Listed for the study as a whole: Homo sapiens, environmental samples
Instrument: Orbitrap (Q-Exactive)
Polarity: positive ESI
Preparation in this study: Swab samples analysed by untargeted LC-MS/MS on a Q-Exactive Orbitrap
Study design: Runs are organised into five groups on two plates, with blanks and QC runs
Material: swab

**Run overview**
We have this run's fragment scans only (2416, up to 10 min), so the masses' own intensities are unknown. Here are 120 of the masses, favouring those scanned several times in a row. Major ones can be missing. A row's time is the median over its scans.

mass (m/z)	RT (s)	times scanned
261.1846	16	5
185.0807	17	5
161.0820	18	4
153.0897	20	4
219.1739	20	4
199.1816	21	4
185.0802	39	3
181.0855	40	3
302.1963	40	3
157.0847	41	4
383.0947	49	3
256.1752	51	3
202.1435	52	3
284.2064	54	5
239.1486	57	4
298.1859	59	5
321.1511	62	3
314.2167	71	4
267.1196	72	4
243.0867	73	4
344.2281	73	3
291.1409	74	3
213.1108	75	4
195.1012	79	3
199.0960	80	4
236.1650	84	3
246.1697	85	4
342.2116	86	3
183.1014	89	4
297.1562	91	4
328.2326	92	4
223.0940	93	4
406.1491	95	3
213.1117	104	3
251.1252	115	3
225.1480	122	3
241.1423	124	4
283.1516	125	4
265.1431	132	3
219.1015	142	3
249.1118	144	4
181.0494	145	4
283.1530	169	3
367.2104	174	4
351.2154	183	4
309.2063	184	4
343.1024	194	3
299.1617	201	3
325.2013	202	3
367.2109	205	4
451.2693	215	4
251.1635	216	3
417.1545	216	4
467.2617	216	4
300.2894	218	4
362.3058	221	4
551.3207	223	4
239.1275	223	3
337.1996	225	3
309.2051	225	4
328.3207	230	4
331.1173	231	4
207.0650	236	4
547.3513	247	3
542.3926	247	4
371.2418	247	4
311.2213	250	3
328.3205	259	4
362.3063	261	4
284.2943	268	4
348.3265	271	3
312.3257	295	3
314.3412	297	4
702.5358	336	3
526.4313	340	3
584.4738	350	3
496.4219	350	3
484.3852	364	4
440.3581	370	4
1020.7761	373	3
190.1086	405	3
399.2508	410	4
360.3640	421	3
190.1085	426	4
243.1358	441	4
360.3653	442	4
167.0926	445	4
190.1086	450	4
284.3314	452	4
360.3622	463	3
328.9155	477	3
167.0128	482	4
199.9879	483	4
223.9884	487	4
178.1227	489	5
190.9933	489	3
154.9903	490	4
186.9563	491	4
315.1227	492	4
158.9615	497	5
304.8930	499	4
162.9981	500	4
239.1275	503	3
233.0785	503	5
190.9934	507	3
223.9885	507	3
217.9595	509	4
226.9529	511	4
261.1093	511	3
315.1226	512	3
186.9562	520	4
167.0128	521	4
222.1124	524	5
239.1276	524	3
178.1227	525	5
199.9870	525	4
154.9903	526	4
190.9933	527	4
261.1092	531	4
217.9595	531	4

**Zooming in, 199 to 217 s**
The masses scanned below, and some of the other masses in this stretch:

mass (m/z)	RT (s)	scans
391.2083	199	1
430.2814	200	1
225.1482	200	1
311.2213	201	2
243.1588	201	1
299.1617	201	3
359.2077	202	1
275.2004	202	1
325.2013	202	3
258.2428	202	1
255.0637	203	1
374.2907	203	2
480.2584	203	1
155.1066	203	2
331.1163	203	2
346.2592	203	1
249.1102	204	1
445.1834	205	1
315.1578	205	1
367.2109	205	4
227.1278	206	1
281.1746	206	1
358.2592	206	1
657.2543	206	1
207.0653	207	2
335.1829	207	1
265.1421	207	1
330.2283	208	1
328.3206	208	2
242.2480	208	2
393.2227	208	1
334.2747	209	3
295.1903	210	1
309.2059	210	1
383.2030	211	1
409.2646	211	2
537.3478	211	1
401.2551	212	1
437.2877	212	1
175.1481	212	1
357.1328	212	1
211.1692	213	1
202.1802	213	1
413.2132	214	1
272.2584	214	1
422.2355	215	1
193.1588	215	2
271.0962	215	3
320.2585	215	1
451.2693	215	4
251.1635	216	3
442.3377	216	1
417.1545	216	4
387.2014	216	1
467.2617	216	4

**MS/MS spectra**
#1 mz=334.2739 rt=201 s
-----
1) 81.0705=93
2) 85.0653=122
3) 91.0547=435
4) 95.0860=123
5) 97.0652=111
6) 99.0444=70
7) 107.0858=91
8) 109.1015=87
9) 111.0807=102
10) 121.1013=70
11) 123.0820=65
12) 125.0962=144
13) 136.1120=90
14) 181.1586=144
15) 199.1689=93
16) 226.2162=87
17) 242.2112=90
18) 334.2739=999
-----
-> Ion formula C21H36NO2+; adduct and structure open.
Peak assignments: 81.0705 C6H9+ | 85.0653 C5H9O+ | 91.0547 C7H7+ | 95.0860 C7H11+ | 97.0652 C6H9O+ | 99.0444 C5H7O2+ | 107.0858 C8H11+ | 109.1015 C8H13+ | 111.0807 C7H11O+ | 121.1013 C9H13+ | 125.0962 C8H13O+ | 136.1120 C9H14N+ | 181.1586 C12H21O+ | 199.1689 C12H23O2+ | 226.2162 C14H28NO+ | 242.2112 C14H28NO2+ (loss of C7H8) | 334.2739 C21H36NO2+ (precursor)

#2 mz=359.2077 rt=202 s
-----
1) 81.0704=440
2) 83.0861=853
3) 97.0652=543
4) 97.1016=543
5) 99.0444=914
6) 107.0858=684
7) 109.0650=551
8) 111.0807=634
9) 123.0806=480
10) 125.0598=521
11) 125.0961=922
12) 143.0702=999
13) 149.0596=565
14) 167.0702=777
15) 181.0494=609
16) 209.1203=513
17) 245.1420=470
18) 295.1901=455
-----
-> Ion formula probably C18H31O7+. This ion alone may not settle the call.
Peak assignments: 81.0704 C6H9+ | 83.0861 C6H11+ | 97.0652 C6H9O+ | 97.1016 C7H13+ | 99.0444 C5H7O2+ | 107.0858 C8H11+ | 109.0650 C7H9O+ | 111.0807 C7H11O+ | 123.0806 C8H11O+ | 125.0598 C7H9O2+ | 125.0961 C8H13O+ | 143.0702 C7H11O3+ | 149.0596 C9H9O2+ | 167.0702 C9H11O3+ | 181.0494 C9H9O4+ | 295.1901 C17H27O4+ (loss of CH2O2 + H2O)

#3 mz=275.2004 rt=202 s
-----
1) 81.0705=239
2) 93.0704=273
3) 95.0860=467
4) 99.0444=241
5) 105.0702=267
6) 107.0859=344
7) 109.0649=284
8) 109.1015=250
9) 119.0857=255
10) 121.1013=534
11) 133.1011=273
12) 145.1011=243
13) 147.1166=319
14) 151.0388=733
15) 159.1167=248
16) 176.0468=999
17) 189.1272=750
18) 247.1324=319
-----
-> Ion formula C18H27O2+; adduct and structure open.
Peak assignments: 81.0705 C6H9+ | 93.0704 C7H9+ | 95.0860 C7H11+ | 99.0444 C5H7O2+ | 105.0702 C8H9+ | 107.0859 C8H11+ | 109.0649 C7H9O+ | 109.1015 C8H13+ | 119.0857 C9H11+ | 121.1013 C9H13+ | 145.1011 C11H13+ | 147.1166 C11H15+ | 159.1167 C12H15+ | 189.1272 C13H17O+ (loss of C5H10O)

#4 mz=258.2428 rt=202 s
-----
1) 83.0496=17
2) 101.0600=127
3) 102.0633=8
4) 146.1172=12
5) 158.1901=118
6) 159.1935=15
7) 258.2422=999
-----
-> Ion C15H32NO2+, likely [M]+ of C15H32NO2; structure open.
Possible structures for C15H32NO2 [M]+ (probability): CCCCCCCC[N+](C)(C)CCCCC(=O)O (in silico) 20% | something else 80%
Peak assignments: 83.0496 C5H7O+ | 101.0600 C5H9O2+ | 146.1172 C7H16NO2+ | 158.1901 C10H24N+ | 258.2422 C15H32NO2+ (precursor)

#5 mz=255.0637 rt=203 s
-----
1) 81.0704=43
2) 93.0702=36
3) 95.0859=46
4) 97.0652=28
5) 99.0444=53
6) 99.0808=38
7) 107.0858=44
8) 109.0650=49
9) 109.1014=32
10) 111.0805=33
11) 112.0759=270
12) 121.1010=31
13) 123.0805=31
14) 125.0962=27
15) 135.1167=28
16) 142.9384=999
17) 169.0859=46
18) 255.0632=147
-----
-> Fragments with one fitting formula: 112.0759 C6H10NO+, 99.0444 C5H7O2+.

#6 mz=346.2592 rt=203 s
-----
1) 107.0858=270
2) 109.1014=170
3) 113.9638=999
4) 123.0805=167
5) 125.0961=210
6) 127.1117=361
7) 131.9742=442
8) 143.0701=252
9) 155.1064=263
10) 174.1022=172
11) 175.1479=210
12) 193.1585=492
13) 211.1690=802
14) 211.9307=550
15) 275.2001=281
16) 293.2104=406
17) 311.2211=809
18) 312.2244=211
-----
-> Ion formula probably C18H36NO5+.
Peak assignments: 107.0858 C8H11+ | 109.1014 C8H13+ | 123.0805 C8H11O+ | 125.0961 C8H13O+ | 127.1117 C8H15O+ | 143.0701 C7H11O3+ | 155.1064 C9H15O2+ | 175.1479 C13H19+ | 211.1690 C13H23O2+ | 275.2001 C18H27O2+ | 293.2104 C18H29O3+ (loss of 2 H2O + NH3) | 311.2211 C18H31O4+ (loss of H2O + NH3)

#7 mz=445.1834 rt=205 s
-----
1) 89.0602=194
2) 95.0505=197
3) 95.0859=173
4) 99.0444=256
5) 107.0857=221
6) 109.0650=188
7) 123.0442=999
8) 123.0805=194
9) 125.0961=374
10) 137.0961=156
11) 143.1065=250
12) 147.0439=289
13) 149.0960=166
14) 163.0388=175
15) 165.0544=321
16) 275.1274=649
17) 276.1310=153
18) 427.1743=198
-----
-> Tentative formulas, best first: C24H29O8+, score 0.69. Assuming C24H29O8+: assigned ions: 427.1743 C24H27O7+, 275.1274 C16H19O4+, 165.0544 C9H9O3+, 163.0388 C9H7O3+, 149.0960 C10H13O+, 147.0439 C9H7O2+, 143.1065 C8H15O2+, 137.0961 C9H13O+, 125.0961 C8H13O+, 123.0805 C8H11O+, 123.0442 C7H7O2+, 109.0650 C7H9O+, 107.0857 C8H11+, 99.0444 C5H7O2+, 95.0859 C7H11+, 89.0602 C4H9O2+. Mass differences fit H2O to 427.1743.

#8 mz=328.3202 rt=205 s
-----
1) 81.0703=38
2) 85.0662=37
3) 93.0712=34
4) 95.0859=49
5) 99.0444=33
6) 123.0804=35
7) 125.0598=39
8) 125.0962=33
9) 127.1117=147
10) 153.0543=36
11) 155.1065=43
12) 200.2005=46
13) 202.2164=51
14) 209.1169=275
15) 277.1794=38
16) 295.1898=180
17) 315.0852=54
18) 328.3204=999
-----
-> Fragments with one fitting formula: 99.0444 C5H7O2+, 95.0859 C7H11+, 81.0703 C6H9+.

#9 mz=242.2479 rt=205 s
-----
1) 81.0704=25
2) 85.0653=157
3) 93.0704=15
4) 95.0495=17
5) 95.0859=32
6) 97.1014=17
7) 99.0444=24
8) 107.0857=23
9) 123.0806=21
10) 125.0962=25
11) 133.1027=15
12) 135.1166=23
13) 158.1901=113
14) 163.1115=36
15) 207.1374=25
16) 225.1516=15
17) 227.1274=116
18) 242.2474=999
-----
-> Ion C15H32NO+, likely [M+H]+ of C15H31NO; structure open.
Peak assignments: 81.0704 C6H9+ | 85.0653 C5H9O+ | 93.0704 C7H9+ | 95.0859 C7H11+ | 97.1014 C7H13+ | 107.0857 C8H11+ | 125.0962 C8H13O+ | 158.1901 C10H24N+ (loss of C5H8O) | 242.2474 C15H32NO+ (precursor)

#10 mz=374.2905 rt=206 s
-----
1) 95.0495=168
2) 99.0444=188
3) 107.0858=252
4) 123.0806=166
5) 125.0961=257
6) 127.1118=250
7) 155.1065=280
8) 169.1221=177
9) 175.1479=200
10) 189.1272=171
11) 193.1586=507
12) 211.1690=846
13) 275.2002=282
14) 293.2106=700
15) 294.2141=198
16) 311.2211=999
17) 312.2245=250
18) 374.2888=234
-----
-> Ion formula probably C20H40NO5+. A better scan would help confirm this.
Peak assignments: 95.0495 C6H7O+ | 99.0444 C5H7O2+ | 107.0858 C8H11+ | 123.0806 C8H11O+ | 125.0961 C8H13O+ | 127.1118 C8H15O+ | 155.1065 C9H15O2+ | 169.1221 C10H17O2+ | 175.1479 C13H19+ | 189.1272 C13H17O+ | 193.1586 C13H21O+ | 211.1690 C13H23O2+ | 275.2002 C18H27O2+ | 293.2106 C18H29O3+ | 311.2211 C18H31O4+ | 374.2888 C20H40NO5+ (precursor)

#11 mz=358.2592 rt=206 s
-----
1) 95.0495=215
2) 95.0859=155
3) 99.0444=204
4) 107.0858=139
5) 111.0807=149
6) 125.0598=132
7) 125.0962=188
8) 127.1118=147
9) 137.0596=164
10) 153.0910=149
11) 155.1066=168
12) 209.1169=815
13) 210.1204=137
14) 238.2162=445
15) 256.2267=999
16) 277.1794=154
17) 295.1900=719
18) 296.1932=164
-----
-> Ion formula probably C19H36NO5+. A better scan would help confirm this.
Peak assignments: 95.0495 C6H7O+ | 95.0859 C7H11+ | 99.0444 C5H7O2+ | 107.0858 C8H11+ | 111.0807 C7H11O+ | 125.0598 C7H9O2+ | 125.0962 C8H13O+ | 127.1118 C8H15O+ | 137.0596 C8H9O2+ | 153.0910 C9H13O2+ | 155.1066 C9H15O2+ | 238.2162 C15H28NO+ | 256.2267 C15H30NO2+ | 277.1794 C17H25O3+ | 295.1900 C17H27O4+

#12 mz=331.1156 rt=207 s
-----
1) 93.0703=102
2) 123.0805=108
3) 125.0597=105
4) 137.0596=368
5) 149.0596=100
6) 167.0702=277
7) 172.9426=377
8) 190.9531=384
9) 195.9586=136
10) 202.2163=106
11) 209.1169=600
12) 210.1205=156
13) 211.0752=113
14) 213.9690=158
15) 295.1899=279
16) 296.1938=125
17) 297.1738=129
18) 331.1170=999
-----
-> Ion formula probably C18H19O6+. A better scan would help confirm this.

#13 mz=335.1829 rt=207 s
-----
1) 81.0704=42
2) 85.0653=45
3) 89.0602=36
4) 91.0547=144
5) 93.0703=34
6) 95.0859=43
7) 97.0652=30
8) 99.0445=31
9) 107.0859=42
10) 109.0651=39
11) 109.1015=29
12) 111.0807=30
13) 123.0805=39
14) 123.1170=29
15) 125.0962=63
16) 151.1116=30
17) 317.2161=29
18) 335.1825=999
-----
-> Ion C17H28NaO5+, likely [M+Na]+ of C17H28O5; structure open. A better scan would help confirm this.
Peak assignments: 81.0704 C6H9+ | 85.0653 C5H9O+ | 91.0547 C7H7+ | 93.0703 C7H9+ | 95.0859 C7H11+ | 97.0652 C6H9O+ | 99.0445 C5H7O2+ | 107.0859 C8H11+ | 109.0651 C7H9O+ | 109.1015 C8H13+ | 111.0807 C7H11O+ | 123.0805 C8H11O+ | 123.1170 C9H15+ | 125.0962 C8H13O+ | 151.1116 C10H15O+ | 335.1825 C17H28NaO5+ (precursor)

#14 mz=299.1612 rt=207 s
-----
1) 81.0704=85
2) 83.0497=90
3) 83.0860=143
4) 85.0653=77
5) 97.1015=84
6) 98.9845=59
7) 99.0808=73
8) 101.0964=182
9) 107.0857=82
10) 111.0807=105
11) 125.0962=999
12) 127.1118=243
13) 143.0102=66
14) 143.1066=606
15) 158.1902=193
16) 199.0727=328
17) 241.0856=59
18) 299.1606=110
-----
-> Tentatively Bis(2-butoxyethyl) hydrogen phosphate, CCCCOCCOP(=O)(O)OCCOCCCC (C12H27O6P, [M+H]+). A better scan would help confirm this.
Possible structures for C12H27O6P [M+H]+ (probability): Bis(2-butoxyethyl) hydrogen phosphate, CCCCOCCOP(=O)(O)OCCOCCCC 51% | something else 49%
Peak assignments: 81.0704 C6H9+ | 83.0497 C5H7O+ | 83.0860 C6H11+ | 85.0653 C5H9O+ | 97.1015 C7H13+ | 98.9845 H4O4P+ | 99.0808 C6H11O+ | 101.0964 C6H13O+ | 107.0857 C8H11+ | 111.0807 C7H11O+ | 125.0962 C8H13O+ | 127.1118 C8H15O+ | 143.0102 C2H8O5P+ | 143.1066 C8H15O2+ | 199.0727 C6H16O5P+ | 299.1606 C12H28O6P+ (precursor)

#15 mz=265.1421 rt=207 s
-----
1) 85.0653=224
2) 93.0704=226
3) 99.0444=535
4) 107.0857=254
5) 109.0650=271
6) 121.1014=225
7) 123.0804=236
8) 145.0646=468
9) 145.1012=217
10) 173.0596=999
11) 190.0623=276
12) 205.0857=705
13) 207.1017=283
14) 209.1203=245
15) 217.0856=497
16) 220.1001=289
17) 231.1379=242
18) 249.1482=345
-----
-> Tentative formulas, best first: C15H21O4+, score 0.65. Assuming C15H21O4+: peaks explained: 217.0856 C13H13O3+, 207.1017 C12H15O3+, 205.0857 C12H13O3+, 145.1012 C11H13+, 145.0646 C10H9O+, 123.0804 C8H11O+, 121.1014 C9H13+, 109.0650 C7H9O+, 107.0857 C8H11+, 99.0444 C5H7O2+, 93.0704 C7H9+, 85.0653 C5H9O+.

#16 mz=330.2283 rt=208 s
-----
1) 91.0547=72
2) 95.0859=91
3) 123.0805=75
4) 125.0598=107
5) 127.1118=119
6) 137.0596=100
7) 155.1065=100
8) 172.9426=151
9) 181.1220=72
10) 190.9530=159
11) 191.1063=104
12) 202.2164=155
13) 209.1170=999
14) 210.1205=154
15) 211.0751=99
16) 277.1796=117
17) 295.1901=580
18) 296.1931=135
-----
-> Appears at about the same time as scan 13, and the two masses fit one molecule, C17H28O5, as [M+Na]+ there and [M+NH4]+ here. The ion is then C17H32NO5+.

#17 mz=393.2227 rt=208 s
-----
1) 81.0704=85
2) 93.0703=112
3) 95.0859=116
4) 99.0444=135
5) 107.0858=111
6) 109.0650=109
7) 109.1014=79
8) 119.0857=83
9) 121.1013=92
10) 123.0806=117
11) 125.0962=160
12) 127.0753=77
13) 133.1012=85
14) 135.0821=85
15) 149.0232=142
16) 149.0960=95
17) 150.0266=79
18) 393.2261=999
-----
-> Ion formula probably C20H34NaO6+. A better scan would help confirm this.
Peak assignments: 81.0704 C6H9+ | 93.0703 C7H9+ | 95.0859 C7H11+ | 99.0444 C5H7O2+ | 107.0858 C8H11+ | 109.0650 C7H9O+ | 109.1014 C8H13+ | 119.0857 C9H11+ | 121.1013 C9H13+ | 123.0806 C8H11O+ | 125.0962 C8H13O+ | 127.0753 C7H11O2+ | 149.0232 C8H5O3+ | 149.0960 C10H13O+ | 393.2261 C20H34NaO6+ (precursor)

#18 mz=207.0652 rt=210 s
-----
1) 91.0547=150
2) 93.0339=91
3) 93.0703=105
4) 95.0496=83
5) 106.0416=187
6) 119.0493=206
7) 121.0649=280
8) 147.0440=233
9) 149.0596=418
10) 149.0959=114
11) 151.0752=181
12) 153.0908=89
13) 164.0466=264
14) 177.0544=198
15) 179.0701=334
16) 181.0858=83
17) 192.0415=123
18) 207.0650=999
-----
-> Ion formula C11H11O4+; adduct and structure open.
Peak assignments: 91.0547 C7H7+ | 93.0339 C6H5O+ | 93.0703 C7H9+ | 95.0496 C6H7O+ | 106.0416 C7H6O+• | 119.0493 C8H7O+ (loss of C3H4O3) | 121.0649 C8H9O+ (loss of C3H2O3) | 147.0440 C9H7O2+ (loss of C2H4O2) | 149.0596 C9H9O2+ (loss of C2H2O2) | 151.0752 C9H11O2+ (loss of C2O2) | 164.0466 C9H8O3+• | 177.0544 C10H9O3+ (loss of CH2O) | 179.0701 C10H11O3+ (loss of CO) | 192.0415 C10H8O4+• | 207.0650 C11H11O4+ (precursor)

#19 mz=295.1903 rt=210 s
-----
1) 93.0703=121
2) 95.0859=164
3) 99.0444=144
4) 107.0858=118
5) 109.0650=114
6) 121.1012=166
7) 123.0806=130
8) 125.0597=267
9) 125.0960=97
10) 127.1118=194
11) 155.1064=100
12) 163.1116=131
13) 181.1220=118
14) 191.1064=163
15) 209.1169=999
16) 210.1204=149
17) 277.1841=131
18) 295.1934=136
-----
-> Ion C17H27O4+, likely [M+H]+ of C17H26O4; structure open.
Peak assignments: 93.0703 C7H9+ | 95.0859 C7H11+ | 99.0444 C5H7O2+ | 107.0858 C8H11+ | 109.0650 C7H9O+ | 121.1012 C9H13+ | 123.0806 C8H11O+ | 125.0597 C7H9O2+ | 125.0960 C8H13O+ | 127.1118 C8H15O+ | 155.1064 C9H15O2+ | 163.1116 C11H15O+ | 181.1220 C11H17O2+ | 191.1064 C12H15O2+ | 209.1169 C12H17O3+ (loss of C5H10O) | 295.1934 C17H27O4+ (precursor)

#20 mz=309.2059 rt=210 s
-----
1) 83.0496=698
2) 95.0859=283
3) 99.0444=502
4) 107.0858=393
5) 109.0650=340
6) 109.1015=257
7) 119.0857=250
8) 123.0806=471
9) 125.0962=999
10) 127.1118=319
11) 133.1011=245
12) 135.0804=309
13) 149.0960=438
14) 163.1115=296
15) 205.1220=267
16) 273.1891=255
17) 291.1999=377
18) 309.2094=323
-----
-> Ion formula C18H29O4+; adduct and structure open.
Peak assignments: 83.0496 C5H7O+ | 95.0859 C7H11+ | 99.0444 C5H7O2+ | 107.0858 C8H11+ | 109.0650 C7H9O+ | 109.1015 C8H13+ | 119.0857 C9H11+ | 123.0806 C8H11O+ | 125.0962 C8H13O+ | 127.1118 C8H15O+ | 135.0804 C9H11O+ | 149.0960 C10H13O+ | 163.1115 C11H15O+ | 205.1220 C13H17O2+ | 309.2094 C18H29O4+ (precursor)

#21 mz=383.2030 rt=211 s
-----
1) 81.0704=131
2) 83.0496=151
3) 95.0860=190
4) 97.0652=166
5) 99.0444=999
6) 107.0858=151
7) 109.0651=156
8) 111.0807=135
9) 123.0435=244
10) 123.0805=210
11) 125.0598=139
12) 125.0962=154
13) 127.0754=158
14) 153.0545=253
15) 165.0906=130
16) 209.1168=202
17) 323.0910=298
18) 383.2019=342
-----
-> Tentatively Tributyl citrate, CCCCOC(=O)CC(O)(CC(=O)OCCCC)C(=O)OCCCC (C18H32O7, [M+Na]+). The call may need more than this one scan.
Possible structures for C18H32O7 [M+Na]+ (probability): Tributyl citrate, CCCCOC(=O)CC(O)(CC(=O)OCCCC)C(=O)OCCCC 54% | something else 46%
Peak assignments: 81.0704 C6H9+ | 83.0496 C5H7O+ | 95.0860 C7H11+ | 97.0652 C6H9O+ | 99.0444 C5H7O2+ | 107.0858 C8H11+ | 109.0651 C7H9O+ | 111.0807 C7H11O+ | 123.0435 C7H7O2+ | 123.0805 C8H11O+ | 125.0598 C7H9O2+ | 125.0962 C8H13O+ | 127.0754 C7H11O2+ | 153.0545 C8H9O3+ | 165.0906 C10H13O2+ | 209.1168 C12H17O3+ | 383.2019 C18H32NaO7+ (precursor)

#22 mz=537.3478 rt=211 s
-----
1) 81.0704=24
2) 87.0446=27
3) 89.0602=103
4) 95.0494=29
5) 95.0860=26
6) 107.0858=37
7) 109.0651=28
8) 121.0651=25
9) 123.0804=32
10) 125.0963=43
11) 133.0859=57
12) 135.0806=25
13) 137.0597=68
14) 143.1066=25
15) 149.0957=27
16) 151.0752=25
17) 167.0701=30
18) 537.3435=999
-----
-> Fragments with one fitting formula: 121.0651 C8H9O+, 109.0651 C7H9O+, 107.0858 C8H11+, 95.0860 C7H11+, 95.0494 C6H7O+, 89.0602 C4H9O2+, 87.0446 C4H7O2+, 81.0704 C6H9+. Commonly read as 89.0602 (polyethylene glycol unit), though other structures fit.

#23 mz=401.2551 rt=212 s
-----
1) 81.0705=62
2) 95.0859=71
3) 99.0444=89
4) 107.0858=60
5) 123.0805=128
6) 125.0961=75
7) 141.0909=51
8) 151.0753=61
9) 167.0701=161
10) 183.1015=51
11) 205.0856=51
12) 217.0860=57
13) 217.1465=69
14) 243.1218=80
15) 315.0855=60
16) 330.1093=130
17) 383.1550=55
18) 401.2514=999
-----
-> Fragments with one fitting formula: 107.0858 C8H11+, 99.0444 C5H7O2+, 95.0859 C7H11+, 81.0705 C6H9+.

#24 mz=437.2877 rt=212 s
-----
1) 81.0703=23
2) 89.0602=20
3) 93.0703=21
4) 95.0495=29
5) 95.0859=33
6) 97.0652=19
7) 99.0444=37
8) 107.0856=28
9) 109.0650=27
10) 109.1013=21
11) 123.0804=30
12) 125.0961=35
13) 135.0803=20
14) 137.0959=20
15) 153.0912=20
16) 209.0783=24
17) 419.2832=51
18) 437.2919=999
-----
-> Fragments with one fitting formula: 109.1013 C8H13+, 109.0650 C7H9O+, 107.0856 C8H11+, 99.0444 C5H7O2+, 97.0652 C6H9O+, 95.0859 C7H11+, 95.0495 C6H7O+, 93.0703 C7H9+, 89.0602 C4H9O2+, 81.0703 C6H9+. Commonly read as 89.0602 (polyethylene glycol unit), though other structures fit.

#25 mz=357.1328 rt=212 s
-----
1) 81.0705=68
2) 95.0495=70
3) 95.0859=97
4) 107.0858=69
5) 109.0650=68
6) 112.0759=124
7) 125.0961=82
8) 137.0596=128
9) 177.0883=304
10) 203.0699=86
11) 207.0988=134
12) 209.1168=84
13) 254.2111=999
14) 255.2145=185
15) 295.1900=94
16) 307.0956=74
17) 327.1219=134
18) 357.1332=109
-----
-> Mass differences fit CH2O to 327.1219. Fragments with one fitting formula: 112.0759 C6H10NO+, 109.0650 C7H9O+, 107.0858 C8H11+, 95.0859 C7H11+, 95.0495 C6H7O+, 81.0705 C6H9+.

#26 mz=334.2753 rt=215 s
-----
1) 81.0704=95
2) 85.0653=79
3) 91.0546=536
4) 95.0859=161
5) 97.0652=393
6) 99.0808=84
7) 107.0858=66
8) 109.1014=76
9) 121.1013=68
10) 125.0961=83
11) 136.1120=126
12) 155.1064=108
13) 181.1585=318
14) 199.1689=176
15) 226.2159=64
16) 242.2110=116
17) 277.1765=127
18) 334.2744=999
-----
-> Ion formula C21H36NO2+; adduct and structure open.
Peak assignments: 81.0704 C6H9+ | 85.0653 C5H9O+ | 91.0546 C7H7+ | 95.0859 C7H11+ | 97.0652 C6H9O+ | 99.0808 C6H11O+ | 107.0858 C8H11+ | 109.1014 C8H13+ | 121.1013 C9H13+ | 125.0961 C8H13O+ | 136.1120 C9H14N+ | 155.1064 C9H15O2+ | 181.1585 C12H21O+ | 199.1689 C12H23O2+ | 226.2159 C14H28NO+ | 242.2110 C14H28NO2+ (loss of C7H8) | 334.2744 C21H36NO2+ (precursor)

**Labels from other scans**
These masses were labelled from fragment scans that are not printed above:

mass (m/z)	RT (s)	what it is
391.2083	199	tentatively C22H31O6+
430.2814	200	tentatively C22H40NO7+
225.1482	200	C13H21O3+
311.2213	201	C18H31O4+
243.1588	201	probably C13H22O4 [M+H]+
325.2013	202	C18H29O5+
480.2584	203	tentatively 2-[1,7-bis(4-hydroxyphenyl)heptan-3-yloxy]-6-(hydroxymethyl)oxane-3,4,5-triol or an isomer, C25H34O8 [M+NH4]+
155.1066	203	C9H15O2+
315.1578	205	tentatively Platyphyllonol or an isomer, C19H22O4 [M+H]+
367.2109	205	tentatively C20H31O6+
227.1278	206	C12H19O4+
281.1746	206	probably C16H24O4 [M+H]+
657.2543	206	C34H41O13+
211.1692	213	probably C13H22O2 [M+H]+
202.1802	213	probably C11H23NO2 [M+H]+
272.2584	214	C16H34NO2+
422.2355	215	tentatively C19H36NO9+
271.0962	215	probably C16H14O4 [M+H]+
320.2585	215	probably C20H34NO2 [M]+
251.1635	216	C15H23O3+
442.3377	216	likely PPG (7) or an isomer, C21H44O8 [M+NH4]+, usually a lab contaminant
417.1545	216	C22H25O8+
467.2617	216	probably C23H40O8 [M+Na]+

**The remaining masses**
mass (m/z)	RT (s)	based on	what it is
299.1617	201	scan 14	tentatively Bis(2-butoxyethyl) hydrogen phosphate, C12H27O6P [M+H]+, usually a lab contaminant
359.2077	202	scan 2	tentatively C18H31O7+
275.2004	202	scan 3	C18H27O2+
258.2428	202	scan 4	probably C15H32NO2 [M]+
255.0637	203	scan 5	unassigned
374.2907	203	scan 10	tentatively C20H40NO5+
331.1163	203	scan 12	tentatively C18H19O6+
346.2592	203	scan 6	tentatively C18H36NO5+
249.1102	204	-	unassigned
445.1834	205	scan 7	unassigned
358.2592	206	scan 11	tentatively C19H36NO5+
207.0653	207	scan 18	C11H11O4+
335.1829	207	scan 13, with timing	probably [M+Na]+ of the molecule that gives 330.2283 (C17H28O5)
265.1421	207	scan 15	unassigned
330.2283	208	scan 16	probably C17H28O5 [M+NH4]+
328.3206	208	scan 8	unassigned
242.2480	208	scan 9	probably C15H31NO [M+H]+
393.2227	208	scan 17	tentatively C20H34NaO6+
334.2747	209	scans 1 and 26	C21H36NO2+
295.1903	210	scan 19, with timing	probably [M+H-H2O]+ of the molecule that gives 330.2283 (C17H28O5)
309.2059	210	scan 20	C18H29O4+
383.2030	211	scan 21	tentatively Tributyl citrate, C18H32O7 [M+Na]+, usually a lab contaminant
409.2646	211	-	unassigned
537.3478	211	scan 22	unassigned
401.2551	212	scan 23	unassigned
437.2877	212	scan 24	unassigned
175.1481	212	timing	probably [M+H-2H2O]+ of the molecule that gives 211.1692 (C13H22O2)
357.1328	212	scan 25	unassigned
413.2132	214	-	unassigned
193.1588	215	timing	probably [M+H-H2O]+ of the molecule that gives 211.1692 (C13H22O2)
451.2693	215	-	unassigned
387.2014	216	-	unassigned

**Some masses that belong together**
- At 208 s, 3 masses probably come from one molecule, C17H28O5: 330.2283 [M+NH4]+, 335.1829 [M+Na]+ and 295.1903 [M+H-H2O]+.
- At 213 s, 3 masses probably come from one molecule, C13H22O2: 211.1692 [M+H]+, 193.1588 [M+H-H2O]+ and 175.1481 [M+H-2H2O]+.